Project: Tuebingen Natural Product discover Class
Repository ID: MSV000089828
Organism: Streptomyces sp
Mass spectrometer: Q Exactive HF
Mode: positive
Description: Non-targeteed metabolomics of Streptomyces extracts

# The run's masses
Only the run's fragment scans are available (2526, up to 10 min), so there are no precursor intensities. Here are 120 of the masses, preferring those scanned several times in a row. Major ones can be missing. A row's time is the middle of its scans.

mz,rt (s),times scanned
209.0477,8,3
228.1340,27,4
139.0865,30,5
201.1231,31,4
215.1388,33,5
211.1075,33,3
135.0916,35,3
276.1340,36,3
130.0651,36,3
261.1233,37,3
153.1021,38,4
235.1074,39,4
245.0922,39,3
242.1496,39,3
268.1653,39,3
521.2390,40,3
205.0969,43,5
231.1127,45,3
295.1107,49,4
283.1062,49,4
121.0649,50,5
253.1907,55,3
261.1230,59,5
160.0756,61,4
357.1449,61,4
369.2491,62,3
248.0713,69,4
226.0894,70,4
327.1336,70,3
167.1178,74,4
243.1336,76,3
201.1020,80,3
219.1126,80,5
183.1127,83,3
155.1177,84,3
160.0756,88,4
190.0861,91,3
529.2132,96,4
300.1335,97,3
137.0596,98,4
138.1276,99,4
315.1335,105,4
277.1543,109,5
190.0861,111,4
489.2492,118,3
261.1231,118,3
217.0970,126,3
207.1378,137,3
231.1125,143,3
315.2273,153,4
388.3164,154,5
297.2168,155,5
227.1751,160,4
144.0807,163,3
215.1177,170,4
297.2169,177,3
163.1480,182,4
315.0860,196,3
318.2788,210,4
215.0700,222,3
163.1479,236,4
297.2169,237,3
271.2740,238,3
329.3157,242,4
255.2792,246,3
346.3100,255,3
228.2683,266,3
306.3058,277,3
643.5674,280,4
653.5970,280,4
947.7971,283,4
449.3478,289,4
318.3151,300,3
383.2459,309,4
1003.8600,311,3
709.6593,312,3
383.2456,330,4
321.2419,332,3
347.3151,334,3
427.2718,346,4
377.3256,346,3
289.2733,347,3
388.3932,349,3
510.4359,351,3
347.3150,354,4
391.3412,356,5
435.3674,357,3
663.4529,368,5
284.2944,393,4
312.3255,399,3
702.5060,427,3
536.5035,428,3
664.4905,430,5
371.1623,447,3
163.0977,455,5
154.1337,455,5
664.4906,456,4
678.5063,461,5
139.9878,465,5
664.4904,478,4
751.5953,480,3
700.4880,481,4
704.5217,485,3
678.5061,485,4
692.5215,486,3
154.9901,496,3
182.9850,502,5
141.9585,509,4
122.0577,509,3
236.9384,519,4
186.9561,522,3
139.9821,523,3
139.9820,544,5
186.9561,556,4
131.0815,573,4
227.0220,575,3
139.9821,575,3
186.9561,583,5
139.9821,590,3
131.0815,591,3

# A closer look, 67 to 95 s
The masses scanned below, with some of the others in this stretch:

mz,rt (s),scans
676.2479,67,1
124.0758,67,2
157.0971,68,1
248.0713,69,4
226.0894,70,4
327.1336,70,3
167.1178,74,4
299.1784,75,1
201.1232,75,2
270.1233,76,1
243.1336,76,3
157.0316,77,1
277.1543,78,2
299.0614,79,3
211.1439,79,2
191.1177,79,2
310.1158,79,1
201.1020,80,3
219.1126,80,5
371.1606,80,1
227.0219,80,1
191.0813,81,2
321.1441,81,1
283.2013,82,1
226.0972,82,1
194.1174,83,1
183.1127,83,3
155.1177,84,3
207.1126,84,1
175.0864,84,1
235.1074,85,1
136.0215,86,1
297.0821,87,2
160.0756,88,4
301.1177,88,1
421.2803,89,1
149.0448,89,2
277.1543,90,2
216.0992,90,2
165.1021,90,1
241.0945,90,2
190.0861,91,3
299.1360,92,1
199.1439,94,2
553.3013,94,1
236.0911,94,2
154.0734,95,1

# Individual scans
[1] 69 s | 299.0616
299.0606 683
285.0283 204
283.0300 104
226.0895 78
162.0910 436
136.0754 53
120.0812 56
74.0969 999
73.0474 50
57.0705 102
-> Fragments with one fitting formula: 136.0754 C8H10NO+, 74.0969 C4H12N+. Ranked ion formulas (unconfirmed): C13H16ClN2O2S+, score 0.45.

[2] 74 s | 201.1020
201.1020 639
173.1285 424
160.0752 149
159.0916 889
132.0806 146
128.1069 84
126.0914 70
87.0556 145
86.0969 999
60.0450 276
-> Composition C12H13N2O+; not identified further. Estimated probability 1.00.
Assigned peaks: m/z 60.0450 C2H6NO+; m/z 87.0556 C3H7N2O+; m/z 132.0806 C9H10N+; m/z 159.0916 C10H11N2+; m/z 160.0752 C10H10NO+; m/z 201.1020 C12H13N2O+ precursor

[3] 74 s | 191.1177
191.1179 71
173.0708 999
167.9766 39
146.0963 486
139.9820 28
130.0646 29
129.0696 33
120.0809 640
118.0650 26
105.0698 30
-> Best ion formula, uncertain: C11H15N2O+. The call may need more than this one scan. Estimated probability 0.84.
Assigned peaks: m/z 120.0809 C8H10N+; m/z 146.0963 C10H12N+; m/z 191.1179 C11H15N2O+ precursor

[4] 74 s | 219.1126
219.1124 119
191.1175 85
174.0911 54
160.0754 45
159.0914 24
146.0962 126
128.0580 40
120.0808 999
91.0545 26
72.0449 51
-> Composition C12H15N2O2+; not identified further. Estimated probability 1.00. Likely class: Carboxylic acids and derivatives.
Ranked candidates for C12H14N2O2 [M+H]+: Cyclo(L-Phe-Ala), CC1NC(=O)C(Cc2ccccc2)NC1=O (0.46); other (0.54)
Assigned peaks: m/z 72.0449 C3H6NO+; m/z 120.0808 C8H10N+; m/z 146.0962 C10H12N+; m/z 160.0754 C10H10NO+; m/z 174.0911 C11H12NO+; m/z 191.1175 C11H15N2O+; m/z 219.1124 C12H15N2O2+ precursor

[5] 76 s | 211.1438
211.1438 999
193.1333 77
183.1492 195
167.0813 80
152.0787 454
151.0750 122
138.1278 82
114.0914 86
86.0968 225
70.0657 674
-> [M+H]+ of C11H18N2O2; probably Cyclo(proline-leucine), CC(C)CC1NC(=O)C2CCCN2C1=O or a near isomer. Estimated probability 0.78. Likely class: Carboxylic acids and derivatives.
Assigned peaks: m/z 70.0657 C4H8N+; m/z 86.0968 C5H12N+; m/z 114.0914 C6H12NO+; m/z 138.1278 C9H16N+; m/z 151.0750 C9H11O2+; m/z 167.0813 C8H11N2O2+; m/z 183.1492 C10H19N2O+; m/z 193.1333 C11H17N2O+; m/z 211.1438 C11H19N2O2+ precursor

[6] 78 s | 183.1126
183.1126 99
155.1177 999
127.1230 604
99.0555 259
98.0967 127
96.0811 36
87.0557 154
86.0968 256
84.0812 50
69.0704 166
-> Best ion formula, uncertain: C9H15N2O2+. Estimated probability 0.76.
Assigned peaks: m/z 69.0704 C5H9+; m/z 84.0812 C5H10N+; m/z 86.0968 C5H12N+; m/z 87.0557 C3H7N2O+; m/z 98.0967 C6H12N+; m/z 99.0555 C4H7N2O+; m/z 127.1230 C7H15N2+; m/z 155.1177 C8H15N2O+; m/z 183.1126 C9H15N2O2+ precursor

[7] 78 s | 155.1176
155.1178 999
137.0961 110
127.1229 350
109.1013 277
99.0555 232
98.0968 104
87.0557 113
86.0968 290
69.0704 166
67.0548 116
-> Composition C8H15N2O+; not identified further. Estimated probability 1.00.
Assigned peaks: m/z 67.0548 C5H7+; m/z 69.0704 C5H9+; m/z 86.0968 C5H12N+; m/z 87.0557 C3H7N2O+; m/z 98.0968 C6H12N+; m/z 99.0555 C4H7N2O+; m/z 127.1229 C7H15N2+; m/z 155.1178 C8H15N2O+ precursor

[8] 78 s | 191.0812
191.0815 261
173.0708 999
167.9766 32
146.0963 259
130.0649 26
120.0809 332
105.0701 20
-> C10H11N2O2+; most likely C10H10N2O2 as [M+H]+. No structure assigned. Estimated probability 0.93.
Ranked candidates for C10H10N2O2 [M+H]+: 2-[(1S)-1-hydroxyethyl]-1H-quinazolin-4-one, CC(O)c1nc(O)c2ccccc2n1 (0.34); other (0.66)
Assigned peaks: m/z 120.0809 C8H10N+; m/z 173.0708 C10H9N2O+; m/z 191.0815 C10H11N2O2+ precursor

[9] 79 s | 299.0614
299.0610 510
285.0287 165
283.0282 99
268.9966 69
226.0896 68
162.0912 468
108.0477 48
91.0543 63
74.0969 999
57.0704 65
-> Fragments with one fitting formula: 91.0543 C7H7+, 74.0969 C4H12N+, 57.0704 C4H9+.

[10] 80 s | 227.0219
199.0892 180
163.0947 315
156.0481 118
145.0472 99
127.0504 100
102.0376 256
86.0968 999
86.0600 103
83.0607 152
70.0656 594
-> Fragments with one fitting formula: 127.0504 C5H7N2O2+, 83.0607 C4H7N2+.

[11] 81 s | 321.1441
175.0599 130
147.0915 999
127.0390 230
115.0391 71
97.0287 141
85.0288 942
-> C16H21N2O5+; most likely C16H20N2O5 as [M+H]+. No structure assigned. Estimated probability 0.77. Likely class: Nucleoside and nucleotide analogues.
Ranked candidates for C16H20N2O5 [M+H]+: CC(=O)OC1C(O)C(CO)OC1n1cnc2cc(C)c(C)cc21 (in silico) (0.13); other (0.87)
Assigned peaks: m/z 85.0288 C4H5O2+; m/z 97.0287 C5H5O2+; m/z 115.0391 C5H7O3+; m/z 127.0390 C6H7O3+; m/z 147.0915 C9H11N2+; m/z 175.0599 C7H11O5+

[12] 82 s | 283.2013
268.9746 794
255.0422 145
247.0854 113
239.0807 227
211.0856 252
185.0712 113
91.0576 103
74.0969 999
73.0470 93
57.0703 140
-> Fragments with one fitting formula: 74.0969 C4H12N+, 57.0703 C4H9+.

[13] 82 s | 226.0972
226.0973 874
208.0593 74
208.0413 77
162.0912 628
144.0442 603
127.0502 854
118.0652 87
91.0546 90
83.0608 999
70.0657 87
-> C13H12N3O+; most likely C13H11N3O as [M+H]+. No structure assigned. Estimated probability 0.93. Likely class: Indoles and derivatives.
Ranked candidates for C13H11N3O [M+H]+: 1H-indol-3-yl-(1-methylimidazol-2-yl)methanone, Cn1ccnc1C(=O)c1c[nH]c2ccccc12 (0.15); Cc1c[nH]c(C(=O)c2c[nH]c3ccccc23)n1 (in silico) (0.03); other (0.82)
Assigned peaks: m/z 83.0608 C4H7N2+; m/z 91.0546 C7H7+; m/z 118.0652 C8H8N+; m/z 144.0442 C9H6NO+; m/z 226.0973 C13H12N3O+ precursor

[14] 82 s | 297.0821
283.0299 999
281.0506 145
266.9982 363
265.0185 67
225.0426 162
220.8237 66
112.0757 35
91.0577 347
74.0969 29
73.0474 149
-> Likely iron adduct ion: FeC10H25O4S+. Estimated probability 0.68.

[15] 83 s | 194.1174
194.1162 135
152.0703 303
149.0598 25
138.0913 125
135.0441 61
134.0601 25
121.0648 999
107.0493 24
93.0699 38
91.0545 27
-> C11H16NO2+; most likely C11H15NO2 as [M+H]+. No structure assigned. Estimated probability 0.84. Likely class: Phenols.
Ranked candidates for C11H15NO2 [M+H]+: N-[2-(4-hydroxyphenyl)ethyl]propanamide, CCC(=O)NCCc1ccc(O)cc1 (0.13); other (0.87)
Assigned peaks: m/z 121.0648 C8H9O+; m/z 135.0441 C8H7O2+; m/z 138.0913 C8H12NO+; m/z 152.0703 C8H10NO2+; m/z 194.1162 C11H16NO2+ precursor

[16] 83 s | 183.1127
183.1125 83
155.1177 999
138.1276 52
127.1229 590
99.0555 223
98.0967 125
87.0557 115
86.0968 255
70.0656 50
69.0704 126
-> Best ion formula, uncertain: C9H15N2O2+. Estimated probability 0.76.
Assigned peaks: m/z 69.0704 C5H9+; m/z 70.0656 C4H8N+; m/z 86.0968 C5H12N+; m/z 87.0557 C3H7N2O+; m/z 98.0967 C6H12N+; m/z 99.0555 C4H7N2O+; m/z 127.1229 C7H15N2+; m/z 155.1177 C8H15N2O+; m/z 183.1125 C9H15N2O2+ precursor

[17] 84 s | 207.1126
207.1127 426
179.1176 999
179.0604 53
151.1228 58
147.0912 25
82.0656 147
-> Composition C11H15N2O2+; not identified further. Estimated probability 0.99.
Assigned peaks: m/z 82.0656 C5H8N+; m/z 151.1228 C9H15N2+; m/z 179.1176 C10H15N2O+; m/z 207.1127 C11H15N2O2+ precursor

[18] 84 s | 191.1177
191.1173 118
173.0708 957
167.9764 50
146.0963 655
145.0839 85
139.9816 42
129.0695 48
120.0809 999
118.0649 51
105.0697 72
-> Best ion formula, uncertain: C11H15N2O+. Another ion of the same compound would help confirm this. Estimated probability 0.86.
Assigned peaks: m/z 105.0697 C8H9+; m/z 118.0649 C8H8N+; m/z 120.0809 C8H10N+; m/z 129.0695 C10H9+; m/z 146.0963 C10H12N+; m/z 191.1173 C11H15N2O+ precursor

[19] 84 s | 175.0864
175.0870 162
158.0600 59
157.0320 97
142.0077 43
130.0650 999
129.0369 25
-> Composition C10H11N2O+; not identified further. Estimated probability 1.00. Likely class: Indoles and derivatives.
Assigned peaks: m/z 130.0650 C9H8N+; m/z 158.0600 C10H8NO+; m/z 175.0870 C10H11N2O+ precursor

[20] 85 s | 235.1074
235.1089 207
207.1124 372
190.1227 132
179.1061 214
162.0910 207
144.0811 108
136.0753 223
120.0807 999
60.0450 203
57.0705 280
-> C12H15N2O3+; most likely C12H14N2O3 as [M+H]+. No structure assigned. Estimated probability 0.84. Likely class: Carboxylic acids and derivatives.
Assigned peaks: m/z 57.0705 C4H9+; m/z 60.0450 C2H6NO+; m/z 120.0807 C8H10N+; m/z 136.0753 C8H10NO+; m/z 144.0811 C10H10N+; m/z 162.0910 C10H12NO+; m/z 179.1061 C11H15O2+; m/z 207.1124 C11H15N2O2+; m/z 235.1089 C12H15N2O3+ precursor

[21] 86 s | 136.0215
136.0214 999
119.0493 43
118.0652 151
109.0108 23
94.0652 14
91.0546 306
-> Best ion formula, uncertain: C7H6NS+.

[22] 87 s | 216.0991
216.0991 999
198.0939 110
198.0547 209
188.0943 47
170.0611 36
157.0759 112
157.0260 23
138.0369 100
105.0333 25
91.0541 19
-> Composition C11H15NNaO2+; not identified further. Another ion of the same compound would help confirm this.

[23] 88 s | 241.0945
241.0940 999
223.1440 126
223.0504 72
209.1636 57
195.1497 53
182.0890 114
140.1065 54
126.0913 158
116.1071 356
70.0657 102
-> Composition C12H14N2NaO2+; not identified further. Another ion of the same compound would help confirm this.

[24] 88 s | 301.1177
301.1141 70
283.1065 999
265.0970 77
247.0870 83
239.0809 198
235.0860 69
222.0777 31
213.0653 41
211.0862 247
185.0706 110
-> Composition C16H17N2O4+; not identified further.

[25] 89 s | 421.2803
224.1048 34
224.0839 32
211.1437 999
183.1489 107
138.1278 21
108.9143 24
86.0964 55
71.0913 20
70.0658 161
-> Composition C22H37N4O4+; not identified further. Estimated probability 1.00. Likely class: Carboxylic acids and derivatives.
Assigned peaks: m/z 70.0658 C4H8N+; m/z 86.0964 C5H12N+; m/z 183.1489 C10H19N2O+; m/z 211.1437 C11H19N2O2+

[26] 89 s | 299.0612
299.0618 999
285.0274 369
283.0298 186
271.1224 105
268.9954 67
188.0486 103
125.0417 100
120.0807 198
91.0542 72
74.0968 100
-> Fragments with one fitting formula: 91.0542 C7H7+, 74.0968 C4H12N+. Commonly read as 91.0542 (benzyl or tropylium), though other structures fit.

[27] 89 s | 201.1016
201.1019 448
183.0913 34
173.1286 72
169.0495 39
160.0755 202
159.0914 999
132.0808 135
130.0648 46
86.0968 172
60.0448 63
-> Tentatively N-Acetylserotonin, CC(=O)NCCc1c[nH]c2ccc(O)cc12 (C12H14N2O2, [M+H-H2O]+). Estimated probability 0.53.
Ranked candidates for C12H14N2O2 [M+H-H2O]+: N-Acetylserotonin, CC(=O)NCCc1c[nH]c2ccc(O)cc12 (0.53); other (0.47)
Assigned peaks: m/z 60.0448 C2H6NO+; m/z 130.0648 C9H8N+; m/z 132.0808 C9H10N+; m/z 159.0914 C10H11N2+; m/z 160.0755 C10H10NO+; m/z 201.1019 C12H13N2O+ precursor

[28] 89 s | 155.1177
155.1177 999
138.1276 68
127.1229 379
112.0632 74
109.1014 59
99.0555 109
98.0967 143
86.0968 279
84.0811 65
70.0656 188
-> C8H15N2O+; most likely C8H14N2O as [M+H]+. No structure assigned. Estimated probability 0.72.
Assigned peaks: m/z 70.0656 C4H8N+; m/z 84.0811 C5H10N+; m/z 86.0968 C5H12N+; m/z 98.0967 C6H12N+; m/z 99.0555 C4H7N2O+; m/z 127.1229 C7H15N2+; m/z 155.1177 C8H15N2O+ precursor

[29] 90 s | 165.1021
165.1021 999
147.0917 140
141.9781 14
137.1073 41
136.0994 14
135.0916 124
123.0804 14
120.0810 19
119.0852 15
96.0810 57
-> C9H13N2O+; most likely C9H12N2O as [M+H]+. No structure assigned. Estimated probability 0.84.
Assigned peaks: m/z 96.0810 C6H10N+; m/z 120.0810 C8H10N+; m/z 123.0804 C8H11O+; m/z 135.0916 C8H11N2+; m/z 137.1073 C8H13N2+; m/z 147.0917 C9H11N2+; m/z 165.1021 C9H13N2O+ precursor

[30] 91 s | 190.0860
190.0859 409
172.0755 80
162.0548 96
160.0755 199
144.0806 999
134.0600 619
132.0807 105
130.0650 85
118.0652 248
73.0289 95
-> Composition C11H12NO2+; not identified further. Estimated probability 1.00.
Assigned peaks: m/z 73.0289 C3H5O2+; m/z 118.0652 C8H8N+; m/z 130.0650 C9H8N+; m/z 132.0807 C9H10N+; m/z 134.0600 C8H8NO+; m/z 144.0806 C10H10N+; m/z 160.0755 C10H10NO+; m/z 162.0548 C9H8NO2+; m/z 172.0755 C11H10NO+; m/z 190.0859 C11H12NO2+ precursor

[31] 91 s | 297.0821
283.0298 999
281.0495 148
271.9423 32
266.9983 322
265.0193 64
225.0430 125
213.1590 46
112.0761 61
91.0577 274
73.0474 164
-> Likely iron adduct ion: FeC10H25O4S+. Estimated probability 0.68.

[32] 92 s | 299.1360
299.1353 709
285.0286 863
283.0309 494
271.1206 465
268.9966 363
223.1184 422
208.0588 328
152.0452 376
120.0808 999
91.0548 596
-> Composition C15H20N2NaO3+; not identified further. Another ion of the same compound would help confirm this.

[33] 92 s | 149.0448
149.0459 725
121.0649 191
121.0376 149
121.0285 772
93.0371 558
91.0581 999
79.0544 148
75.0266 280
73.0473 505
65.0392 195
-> Fragments with one fitting formula: 79.0544 C6H7+.

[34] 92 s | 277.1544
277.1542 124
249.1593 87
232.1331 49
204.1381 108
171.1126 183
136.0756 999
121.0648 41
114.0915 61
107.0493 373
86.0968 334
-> [M+H]+, C15H20N2O3, CC(C)CC1NC(=O)C(Cc2ccc(O)cc2)NC1=O, Cyclo(Tyr-Leu) [level 2] Isomers are not excluded. Class: Carboxylic acids and derivatives.
Assigned peaks: m/z 86.0968 C5H12N+; m/z 107.0493 C7H7O+; m/z 114.0915 C6H12NO+; m/z 121.0648 C8H9O+; m/z 136.0756 C8H10NO+; m/z 171.1126 C8H15N2O2+; m/z 204.1381 C13H18NO+; m/z 232.1331 C14H18NO2+; m/z 249.1593 C14H21N2O2+; m/z 277.1542 C15H21N2O3+ precursor

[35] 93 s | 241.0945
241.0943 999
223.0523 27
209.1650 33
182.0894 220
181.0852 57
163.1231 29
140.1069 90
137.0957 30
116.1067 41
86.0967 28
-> Composition C12H14N2NaO2+; not identified further. Another ion of the same compound would help confirm this.

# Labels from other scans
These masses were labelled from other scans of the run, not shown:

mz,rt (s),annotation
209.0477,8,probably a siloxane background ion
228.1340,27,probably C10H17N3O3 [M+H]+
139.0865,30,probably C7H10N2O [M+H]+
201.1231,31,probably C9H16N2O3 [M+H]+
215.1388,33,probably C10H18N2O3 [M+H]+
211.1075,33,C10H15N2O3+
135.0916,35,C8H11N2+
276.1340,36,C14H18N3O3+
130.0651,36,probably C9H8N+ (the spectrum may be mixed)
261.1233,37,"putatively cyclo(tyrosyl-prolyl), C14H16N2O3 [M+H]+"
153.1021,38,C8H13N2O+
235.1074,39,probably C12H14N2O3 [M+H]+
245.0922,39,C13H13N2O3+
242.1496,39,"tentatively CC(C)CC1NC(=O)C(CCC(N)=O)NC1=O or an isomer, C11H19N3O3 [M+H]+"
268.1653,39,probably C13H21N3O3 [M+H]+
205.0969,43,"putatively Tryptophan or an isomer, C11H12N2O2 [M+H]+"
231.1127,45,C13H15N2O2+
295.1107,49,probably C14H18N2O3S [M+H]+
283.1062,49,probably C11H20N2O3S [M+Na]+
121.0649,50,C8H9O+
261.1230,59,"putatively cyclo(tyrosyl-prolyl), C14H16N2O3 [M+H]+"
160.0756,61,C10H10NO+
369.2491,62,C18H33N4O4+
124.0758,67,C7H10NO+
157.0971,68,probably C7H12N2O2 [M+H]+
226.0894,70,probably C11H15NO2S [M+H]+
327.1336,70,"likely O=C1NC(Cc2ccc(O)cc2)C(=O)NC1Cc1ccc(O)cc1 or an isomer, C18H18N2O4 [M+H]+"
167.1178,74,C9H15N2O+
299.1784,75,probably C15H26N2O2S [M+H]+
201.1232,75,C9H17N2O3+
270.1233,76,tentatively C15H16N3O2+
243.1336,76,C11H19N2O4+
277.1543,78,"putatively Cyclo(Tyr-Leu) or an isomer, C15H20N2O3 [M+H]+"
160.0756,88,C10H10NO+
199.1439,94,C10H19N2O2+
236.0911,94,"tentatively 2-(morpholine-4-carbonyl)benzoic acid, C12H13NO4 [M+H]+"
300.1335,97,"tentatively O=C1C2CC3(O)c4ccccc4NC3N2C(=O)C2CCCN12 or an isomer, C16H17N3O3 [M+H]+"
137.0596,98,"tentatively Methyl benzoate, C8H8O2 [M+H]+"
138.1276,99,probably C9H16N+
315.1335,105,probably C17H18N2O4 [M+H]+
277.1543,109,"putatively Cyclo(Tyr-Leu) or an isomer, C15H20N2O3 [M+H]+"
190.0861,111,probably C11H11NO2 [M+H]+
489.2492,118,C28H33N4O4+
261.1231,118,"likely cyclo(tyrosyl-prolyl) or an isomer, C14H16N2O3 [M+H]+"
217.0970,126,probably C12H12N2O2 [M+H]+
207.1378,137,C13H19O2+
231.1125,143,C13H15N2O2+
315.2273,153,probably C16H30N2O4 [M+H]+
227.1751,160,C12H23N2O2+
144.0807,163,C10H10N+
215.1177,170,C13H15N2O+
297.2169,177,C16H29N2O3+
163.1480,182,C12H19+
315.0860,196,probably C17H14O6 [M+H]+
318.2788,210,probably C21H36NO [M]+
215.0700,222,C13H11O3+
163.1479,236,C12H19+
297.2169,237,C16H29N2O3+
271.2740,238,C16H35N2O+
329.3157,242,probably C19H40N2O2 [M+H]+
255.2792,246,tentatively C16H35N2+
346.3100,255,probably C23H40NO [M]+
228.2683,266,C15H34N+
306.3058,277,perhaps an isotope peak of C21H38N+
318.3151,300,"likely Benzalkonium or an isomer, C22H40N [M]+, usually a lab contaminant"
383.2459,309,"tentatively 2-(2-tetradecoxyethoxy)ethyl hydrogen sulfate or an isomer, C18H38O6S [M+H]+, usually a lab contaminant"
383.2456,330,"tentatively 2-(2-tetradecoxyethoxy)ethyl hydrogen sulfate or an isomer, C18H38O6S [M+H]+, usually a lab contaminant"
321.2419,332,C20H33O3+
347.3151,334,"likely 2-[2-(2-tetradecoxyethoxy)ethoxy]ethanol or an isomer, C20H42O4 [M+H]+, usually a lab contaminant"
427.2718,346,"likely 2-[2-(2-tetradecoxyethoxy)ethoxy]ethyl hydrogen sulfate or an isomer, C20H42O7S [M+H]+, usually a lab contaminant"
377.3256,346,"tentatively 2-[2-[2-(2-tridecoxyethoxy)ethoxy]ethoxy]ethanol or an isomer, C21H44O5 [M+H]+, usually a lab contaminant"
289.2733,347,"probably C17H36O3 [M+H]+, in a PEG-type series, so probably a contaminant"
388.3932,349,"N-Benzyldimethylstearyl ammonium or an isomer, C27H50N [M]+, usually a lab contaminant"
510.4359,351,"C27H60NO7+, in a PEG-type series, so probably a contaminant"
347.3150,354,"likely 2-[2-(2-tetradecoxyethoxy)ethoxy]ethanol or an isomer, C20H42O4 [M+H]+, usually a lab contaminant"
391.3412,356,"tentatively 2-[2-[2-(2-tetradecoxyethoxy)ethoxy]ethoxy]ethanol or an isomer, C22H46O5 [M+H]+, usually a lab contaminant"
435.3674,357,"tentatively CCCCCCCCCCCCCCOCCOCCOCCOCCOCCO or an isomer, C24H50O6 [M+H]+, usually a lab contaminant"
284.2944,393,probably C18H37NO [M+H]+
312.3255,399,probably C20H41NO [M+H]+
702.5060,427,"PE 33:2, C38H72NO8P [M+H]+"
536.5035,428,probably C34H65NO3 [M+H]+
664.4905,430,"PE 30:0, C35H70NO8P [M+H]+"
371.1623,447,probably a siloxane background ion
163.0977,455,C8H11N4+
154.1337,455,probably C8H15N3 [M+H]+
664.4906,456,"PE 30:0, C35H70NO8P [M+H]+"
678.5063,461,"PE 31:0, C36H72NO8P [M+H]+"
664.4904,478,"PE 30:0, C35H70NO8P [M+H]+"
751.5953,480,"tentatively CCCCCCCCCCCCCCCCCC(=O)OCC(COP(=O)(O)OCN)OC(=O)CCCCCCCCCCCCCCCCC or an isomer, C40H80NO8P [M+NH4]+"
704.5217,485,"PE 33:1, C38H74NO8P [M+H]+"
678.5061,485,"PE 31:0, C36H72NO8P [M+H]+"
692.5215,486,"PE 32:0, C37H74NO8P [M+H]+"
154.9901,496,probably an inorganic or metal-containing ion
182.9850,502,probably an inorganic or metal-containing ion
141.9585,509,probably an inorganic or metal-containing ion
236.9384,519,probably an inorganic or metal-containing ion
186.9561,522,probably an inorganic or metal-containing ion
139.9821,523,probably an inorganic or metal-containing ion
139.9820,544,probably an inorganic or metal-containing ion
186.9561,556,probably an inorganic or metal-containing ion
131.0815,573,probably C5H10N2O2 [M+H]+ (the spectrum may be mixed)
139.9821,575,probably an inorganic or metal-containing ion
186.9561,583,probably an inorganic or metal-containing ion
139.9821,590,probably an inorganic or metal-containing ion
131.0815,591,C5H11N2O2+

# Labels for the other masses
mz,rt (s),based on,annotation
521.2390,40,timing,probably [2M+H]+ of the molecule that gives 261.1233 (putatively cyclo(tyrosyl-prolyl))
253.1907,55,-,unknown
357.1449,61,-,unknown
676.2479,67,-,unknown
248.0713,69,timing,probably [M+Na]+ of the molecule that gives 226.0894 (C11H15NO2S)
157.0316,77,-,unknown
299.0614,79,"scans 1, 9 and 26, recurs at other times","unknown (perhaps background, or a peak's tail)"
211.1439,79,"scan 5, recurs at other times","likely Cyclo(proline-leucine) or an isomer, C11H18N2O2 [M+H]+ (perhaps background, or a peak's tail)"
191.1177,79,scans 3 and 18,tentatively C11H15N2O+
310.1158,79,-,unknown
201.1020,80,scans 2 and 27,"tentatively N-Acetylserotonin, C12H14N2O2 [M+H-H2O]+"
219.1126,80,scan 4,C12H15N2O2+
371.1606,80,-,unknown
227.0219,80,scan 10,unknown
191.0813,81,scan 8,probably C10H10N2O2 [M+H]+
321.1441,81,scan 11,probably C16H20N2O5 [M+H]+
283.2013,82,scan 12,unknown
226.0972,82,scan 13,probably C13H11N3O [M+H]+
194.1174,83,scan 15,probably C11H15NO2 [M+H]+
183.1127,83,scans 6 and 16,tentatively C9H15N2O2+
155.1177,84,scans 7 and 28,probably C8H14N2O [M+H]+
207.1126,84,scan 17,C11H15N2O2+
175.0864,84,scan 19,C10H11N2O+
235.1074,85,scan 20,probably C12H14N2O3 [M+H]+
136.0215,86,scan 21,tentatively C7H6NS+
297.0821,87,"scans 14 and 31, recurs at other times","probably an iron adduct ion (perhaps background, or a peak's tail)"
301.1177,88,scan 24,probably C16H17N2O4+
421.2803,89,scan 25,C22H37N4O4+
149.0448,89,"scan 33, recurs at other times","unknown (perhaps background, or a peak's tail)"
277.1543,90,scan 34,"putatively Cyclo(Tyr-Leu) or an isomer, C15H20N2O3 [M+H]+"
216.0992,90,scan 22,probably C11H15NNaO2+
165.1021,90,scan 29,probably C9H12N2O [M+H]+
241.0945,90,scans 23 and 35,probably C12H14N2NaO2+
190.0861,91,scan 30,C11H12NO2+
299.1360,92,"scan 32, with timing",probably [M+Na]+ of the molecule that gives 277.1543 (putatively Cyclo(Tyr-Leu) or an isomer)
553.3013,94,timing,probably [2M+H]+ of the molecule that gives 277.1543 (putatively Cyclo(Tyr-Leu) or an isomer)
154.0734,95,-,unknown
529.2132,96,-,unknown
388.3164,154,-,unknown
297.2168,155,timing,probably [M+H-H2O]+ of the molecule that gives 315.2273 (C16H30N2O4)
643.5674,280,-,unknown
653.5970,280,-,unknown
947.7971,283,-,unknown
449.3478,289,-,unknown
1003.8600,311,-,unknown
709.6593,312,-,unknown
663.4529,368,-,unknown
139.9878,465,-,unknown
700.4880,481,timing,probably [M+Na]+ of the molecule that gives 678.5061 (PE 31:0)
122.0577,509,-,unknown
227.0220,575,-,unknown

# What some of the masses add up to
- At 37 s, 2 masses probably come from one molecule, putatively cyclo(tyrosyl-prolyl) (C14H16N2O3): 261.1233 [M+H]+ and 521.2390 [2M+H]+.
- At 70 s, 2 masses probably come from one molecule, C11H15NO2S: 226.0894 [M+H]+ and 248.0713 [M+Na]+.
- At 90 s, 3 masses probably come from one molecule, putatively Cyclo(Tyr-Leu) or an isomer (C15H20N2O3): 277.1543 [M+H]+, 299.1360 [M+Na]+ and 553.3013 [2M+H]+.
- At 153 s, 2 masses probably come from one molecule, C16H30N2O4: 315.2273 [M+H]+ and 297.2168 [M+H-H2O]+.
- At 485 s, 2 masses probably come from one molecule, PE 31:0 (C36H72NO8P): 678.5061 [M+H]+ and 700.4880 [M+Na]+.